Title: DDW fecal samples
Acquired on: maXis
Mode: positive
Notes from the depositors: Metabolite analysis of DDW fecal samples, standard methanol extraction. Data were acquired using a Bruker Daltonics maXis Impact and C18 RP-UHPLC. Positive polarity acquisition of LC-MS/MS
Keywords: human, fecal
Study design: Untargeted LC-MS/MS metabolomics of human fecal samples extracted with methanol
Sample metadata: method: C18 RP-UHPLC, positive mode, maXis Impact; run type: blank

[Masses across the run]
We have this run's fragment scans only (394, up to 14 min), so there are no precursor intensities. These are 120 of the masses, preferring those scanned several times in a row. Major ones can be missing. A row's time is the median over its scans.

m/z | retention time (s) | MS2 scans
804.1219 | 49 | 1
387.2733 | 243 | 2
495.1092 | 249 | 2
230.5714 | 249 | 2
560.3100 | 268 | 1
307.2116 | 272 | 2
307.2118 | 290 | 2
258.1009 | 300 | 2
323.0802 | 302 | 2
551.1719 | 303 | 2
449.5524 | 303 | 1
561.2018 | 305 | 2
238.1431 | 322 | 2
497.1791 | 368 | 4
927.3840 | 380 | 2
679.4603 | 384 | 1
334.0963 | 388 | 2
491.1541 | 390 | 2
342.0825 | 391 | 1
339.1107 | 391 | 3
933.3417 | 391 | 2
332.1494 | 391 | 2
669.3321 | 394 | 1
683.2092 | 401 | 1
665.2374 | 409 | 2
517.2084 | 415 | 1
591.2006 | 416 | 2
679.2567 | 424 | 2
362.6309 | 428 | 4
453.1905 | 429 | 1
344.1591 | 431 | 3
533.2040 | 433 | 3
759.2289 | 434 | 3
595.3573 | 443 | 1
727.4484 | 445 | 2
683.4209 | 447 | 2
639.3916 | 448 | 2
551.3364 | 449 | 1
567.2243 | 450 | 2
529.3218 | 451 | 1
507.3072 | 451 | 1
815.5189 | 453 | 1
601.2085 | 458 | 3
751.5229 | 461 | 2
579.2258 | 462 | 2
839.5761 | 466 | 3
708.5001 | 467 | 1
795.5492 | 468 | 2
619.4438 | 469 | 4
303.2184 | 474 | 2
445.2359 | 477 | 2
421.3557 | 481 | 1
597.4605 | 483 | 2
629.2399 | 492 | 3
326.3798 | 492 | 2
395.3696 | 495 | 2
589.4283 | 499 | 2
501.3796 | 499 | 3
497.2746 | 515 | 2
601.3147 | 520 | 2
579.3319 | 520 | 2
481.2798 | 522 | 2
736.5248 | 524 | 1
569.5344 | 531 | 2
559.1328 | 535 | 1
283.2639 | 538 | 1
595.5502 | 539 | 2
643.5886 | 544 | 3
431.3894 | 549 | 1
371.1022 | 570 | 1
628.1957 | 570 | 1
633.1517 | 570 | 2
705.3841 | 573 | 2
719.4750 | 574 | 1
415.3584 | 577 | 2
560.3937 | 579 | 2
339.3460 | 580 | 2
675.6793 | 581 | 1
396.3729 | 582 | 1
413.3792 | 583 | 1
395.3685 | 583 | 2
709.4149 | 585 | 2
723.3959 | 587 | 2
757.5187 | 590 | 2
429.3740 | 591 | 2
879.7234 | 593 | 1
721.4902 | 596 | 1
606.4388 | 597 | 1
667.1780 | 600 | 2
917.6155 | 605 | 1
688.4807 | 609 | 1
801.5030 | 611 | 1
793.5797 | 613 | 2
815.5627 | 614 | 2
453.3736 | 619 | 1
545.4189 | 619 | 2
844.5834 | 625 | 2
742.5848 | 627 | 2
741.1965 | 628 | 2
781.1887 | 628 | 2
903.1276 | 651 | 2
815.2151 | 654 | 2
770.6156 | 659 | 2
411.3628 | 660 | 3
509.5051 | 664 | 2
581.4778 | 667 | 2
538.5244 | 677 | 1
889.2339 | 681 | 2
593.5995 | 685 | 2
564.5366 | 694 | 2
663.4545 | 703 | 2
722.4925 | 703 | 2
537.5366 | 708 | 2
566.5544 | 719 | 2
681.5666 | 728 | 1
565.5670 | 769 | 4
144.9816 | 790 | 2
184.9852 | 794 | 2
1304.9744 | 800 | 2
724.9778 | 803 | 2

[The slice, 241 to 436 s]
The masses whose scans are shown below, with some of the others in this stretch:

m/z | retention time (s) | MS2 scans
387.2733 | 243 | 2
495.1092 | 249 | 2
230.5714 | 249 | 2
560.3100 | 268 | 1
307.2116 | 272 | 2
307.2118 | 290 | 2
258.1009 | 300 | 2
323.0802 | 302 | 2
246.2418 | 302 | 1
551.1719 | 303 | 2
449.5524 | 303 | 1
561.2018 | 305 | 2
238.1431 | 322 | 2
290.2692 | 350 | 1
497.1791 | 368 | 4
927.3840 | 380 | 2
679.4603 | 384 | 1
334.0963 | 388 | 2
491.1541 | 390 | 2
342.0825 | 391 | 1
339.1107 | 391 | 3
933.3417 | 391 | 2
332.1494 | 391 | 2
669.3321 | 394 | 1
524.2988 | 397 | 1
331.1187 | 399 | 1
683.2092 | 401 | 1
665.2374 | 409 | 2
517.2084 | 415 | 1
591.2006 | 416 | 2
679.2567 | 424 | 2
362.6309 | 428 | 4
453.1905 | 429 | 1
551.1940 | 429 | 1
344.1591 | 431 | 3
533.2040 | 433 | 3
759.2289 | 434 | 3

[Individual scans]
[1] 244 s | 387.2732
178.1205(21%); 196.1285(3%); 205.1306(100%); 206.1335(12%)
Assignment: Ion formula C20H36N4NaO2+; adduct and structure open. Estimated probability 0.98.
Fragment ions:
205.1306 C10H18N2NaO+
178.1205 C9H17NNaO+

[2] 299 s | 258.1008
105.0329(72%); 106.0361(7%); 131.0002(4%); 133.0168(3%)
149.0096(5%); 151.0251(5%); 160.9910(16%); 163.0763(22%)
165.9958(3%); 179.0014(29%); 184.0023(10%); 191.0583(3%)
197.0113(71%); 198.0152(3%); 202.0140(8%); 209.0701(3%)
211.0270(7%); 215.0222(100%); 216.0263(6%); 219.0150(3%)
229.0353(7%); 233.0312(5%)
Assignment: Probably not a sample metabolite as such: calcium adduct ion, CaC10H20NO4+. Estimated probability 0.52.

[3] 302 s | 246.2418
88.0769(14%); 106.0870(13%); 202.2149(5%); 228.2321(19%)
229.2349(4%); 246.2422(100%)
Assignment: Ion formula C14H32NO2+; adduct and structure open. Estimated probability 1.00. Class: Fatty Acyls.
Fragment ions:
246.2422 precursor
228.2321 C14H30NO+

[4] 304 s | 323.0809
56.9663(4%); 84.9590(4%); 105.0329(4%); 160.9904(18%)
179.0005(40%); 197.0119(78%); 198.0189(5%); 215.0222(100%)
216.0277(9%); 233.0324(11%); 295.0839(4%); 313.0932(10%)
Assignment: Likely metal adduct ion. Estimated probability 0.58.

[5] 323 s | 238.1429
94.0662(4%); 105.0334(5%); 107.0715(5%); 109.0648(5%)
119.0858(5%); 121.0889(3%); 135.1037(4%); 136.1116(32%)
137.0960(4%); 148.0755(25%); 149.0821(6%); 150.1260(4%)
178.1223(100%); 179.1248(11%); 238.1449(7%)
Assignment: C13H20NO3+; most likely C13H19NO3 as [M+H]+. No structure assigned. Estimated probability 0.85.
Fragment ions:
238.1449 precursor
178.1223 C11H16NO+
148.0755 C9H10NO+
137.0960 C9H13O+
136.1116 C9H14N+
119.0858 C9H11+
109.0648 C7H9O+
105.0334 C7H5O+

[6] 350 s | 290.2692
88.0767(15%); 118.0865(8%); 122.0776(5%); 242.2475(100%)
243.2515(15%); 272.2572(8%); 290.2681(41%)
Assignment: C16H36NO3+; most likely C16H35NO3 as [M+H]+. No structure assigned. Estimated probability 0.81. Class: Organonitrogen compounds.
Possible structures for C16H35NO3 [M+H]+ (probability):
N,N-bis(2-hydroxyethyl)dodecan-1-amine oxide, CCCCCCCCCCCC[N+]([O-])(CCO)CCO 0.46
none of these 0.54
Fragment ions:
290.2681 precursor
272.2572 C16H34NO2+
242.2475 C15H32NO+
118.0865 C5H12NO2+
88.0767 C4H10NO+

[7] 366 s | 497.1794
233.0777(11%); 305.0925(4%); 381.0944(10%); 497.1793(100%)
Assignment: C25H30NaO9+; most likely C25H30O9 as [M+Na]+. No structure assigned. Estimated probability 0.86. Class: Benzene and substituted derivatives. This scan alone may not settle the call.
Fragment ions:
497.1793 precursor
381.0944 C19H18NaO7+
233.0777 C11H14NaO4+

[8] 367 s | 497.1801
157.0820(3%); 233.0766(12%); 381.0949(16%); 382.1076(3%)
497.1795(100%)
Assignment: Ion formula C25H30NaO9+; adduct and structure open. This scan alone may not settle the call.

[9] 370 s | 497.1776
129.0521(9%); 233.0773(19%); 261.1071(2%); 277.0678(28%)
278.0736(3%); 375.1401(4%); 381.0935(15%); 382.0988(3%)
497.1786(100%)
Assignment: C25H30NaO9+; most likely C25H30O9 as [M+Na]+. No structure assigned. Estimated probability 0.90. Class: Benzene and substituted derivatives.
Fragment ions:
497.1786 precursor
381.0935 C19H18NaO7+
375.1401 C18H24NaO7+
277.0678 C12H14NaO6+
233.0773 C11H14NaO4+
129.0521 C4H10NaO3+

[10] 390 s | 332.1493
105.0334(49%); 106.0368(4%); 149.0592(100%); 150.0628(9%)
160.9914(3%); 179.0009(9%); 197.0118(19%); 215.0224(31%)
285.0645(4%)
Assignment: Ion formula C18H22NO5+; adduct and structure open. Estimated probability 1.00. Class: Benzene and substituted derivatives.
Fragment ions:
149.0592 C9H9O2+
105.0334 C7H5O+

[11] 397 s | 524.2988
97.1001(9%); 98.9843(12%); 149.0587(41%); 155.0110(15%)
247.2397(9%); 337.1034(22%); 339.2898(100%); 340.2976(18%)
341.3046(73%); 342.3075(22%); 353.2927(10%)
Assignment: Ion formula C24H47NO9P+; adduct and structure open. Estimated probability 0.97. Class: Glycerophospholipids.
Fragment ions:
341.3046 C21H41O3+
339.2898 C21H39O3+
337.1034 C13H22O8P+
155.0110 C3H8O5P+
149.0587 C9H9O2+
98.9843 H4O4P+
97.1001 C7H13+

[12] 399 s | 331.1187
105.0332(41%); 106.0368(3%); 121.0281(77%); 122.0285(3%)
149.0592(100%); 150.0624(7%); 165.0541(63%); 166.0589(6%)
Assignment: C18H19O6+; most likely C18H18O6 as [M+H]+. No structure assigned. Estimated probability 1.00. Class: Benzene and substituted derivatives.
Possible structures for C18H18O6 [M+H]+ (probability):
O=C(OCCOCCOC(=O)c1ccc(O)cc1)c1ccccc1 (in silico) 0.17
O=C(OCCOCCOC(=O)c1ccccc1O)c1ccccc1 (in silico) 0.06
none of these 0.77
Fragment ions:
165.0541 C9H9O3+
149.0592 C9H9O2+
121.0281 C7H5O2+
105.0332 C7H5O+

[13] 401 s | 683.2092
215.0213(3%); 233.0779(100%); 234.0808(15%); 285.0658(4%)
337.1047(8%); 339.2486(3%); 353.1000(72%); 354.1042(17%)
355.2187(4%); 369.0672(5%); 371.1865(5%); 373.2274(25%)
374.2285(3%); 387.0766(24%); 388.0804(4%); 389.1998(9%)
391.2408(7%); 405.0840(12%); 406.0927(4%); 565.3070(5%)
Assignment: Appears at about the same time as scan 12, and the two masses fit one molecule, C18H18O6, as [M+H]+ there and [2M+Na]+ here. The ion is then C36H36NaO12+.
Fragment ions:
405.0840 C19H17O10+
371.1865 C22H27O5+
233.0779 C11H14NaO4+

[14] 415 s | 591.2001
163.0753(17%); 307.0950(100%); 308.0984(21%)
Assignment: Ion formula C34H32NaO8+; adduct and structure open. Estimated probability 0.99. Class: Benzene and substituted derivatives.
Fragment ions:
163.0753 C10H11O2+

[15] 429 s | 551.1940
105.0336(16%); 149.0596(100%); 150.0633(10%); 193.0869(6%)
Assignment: Ion formula C30H31O10+; adduct and structure open. Estimated probability 0.99. Class: Benzene and substituted derivatives.
Fragment ions:
193.0869 C11H13O3+
149.0596 C9H9O2+
105.0336 C7H5O+

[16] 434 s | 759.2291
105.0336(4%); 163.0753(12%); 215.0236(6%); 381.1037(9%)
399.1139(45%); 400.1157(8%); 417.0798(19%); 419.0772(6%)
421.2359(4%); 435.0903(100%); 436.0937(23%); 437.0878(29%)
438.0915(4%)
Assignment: Formula candidates: C32H43N2O17S+, score 0.14.

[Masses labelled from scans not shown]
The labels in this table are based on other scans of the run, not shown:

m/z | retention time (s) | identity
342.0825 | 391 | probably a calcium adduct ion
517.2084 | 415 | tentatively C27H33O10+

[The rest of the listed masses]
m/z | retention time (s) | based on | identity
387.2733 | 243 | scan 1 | C20H36N4NaO2+
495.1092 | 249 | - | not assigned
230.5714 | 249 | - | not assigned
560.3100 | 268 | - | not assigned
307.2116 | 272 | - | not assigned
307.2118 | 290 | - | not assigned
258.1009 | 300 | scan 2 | probably a calcium adduct ion
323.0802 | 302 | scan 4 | probably a metal adduct ion
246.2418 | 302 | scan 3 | C14H32NO2+
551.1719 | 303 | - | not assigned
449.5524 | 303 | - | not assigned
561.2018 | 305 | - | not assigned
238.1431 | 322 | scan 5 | probably C13H19NO3 [M+H]+
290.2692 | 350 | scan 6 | probably C16H35NO3 [M+H]+
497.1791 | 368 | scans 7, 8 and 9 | probably C25H30O9 [M+Na]+
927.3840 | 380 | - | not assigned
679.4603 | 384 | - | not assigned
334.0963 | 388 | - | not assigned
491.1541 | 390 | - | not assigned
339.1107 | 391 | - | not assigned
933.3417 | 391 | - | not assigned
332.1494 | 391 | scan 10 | C18H22NO5+
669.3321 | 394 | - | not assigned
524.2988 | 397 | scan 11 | C24H47NO9P+
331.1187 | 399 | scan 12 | probably C18H18O6 [M+H]+
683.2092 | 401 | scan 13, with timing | probably [2M+Na]+ of the molecule that gives 331.1187 (C18H18O6)
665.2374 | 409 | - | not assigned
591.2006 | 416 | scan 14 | C34H32NaO8+
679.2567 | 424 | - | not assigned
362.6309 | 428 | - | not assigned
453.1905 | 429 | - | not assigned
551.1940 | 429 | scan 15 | C30H31O10+
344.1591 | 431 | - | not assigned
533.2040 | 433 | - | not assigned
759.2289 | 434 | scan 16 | not assigned

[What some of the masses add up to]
- At 399 s, 2 masses probably come from one molecule, C18H18O6: 331.1187 [M+H]+ and 683.2092 [2M+Na]+.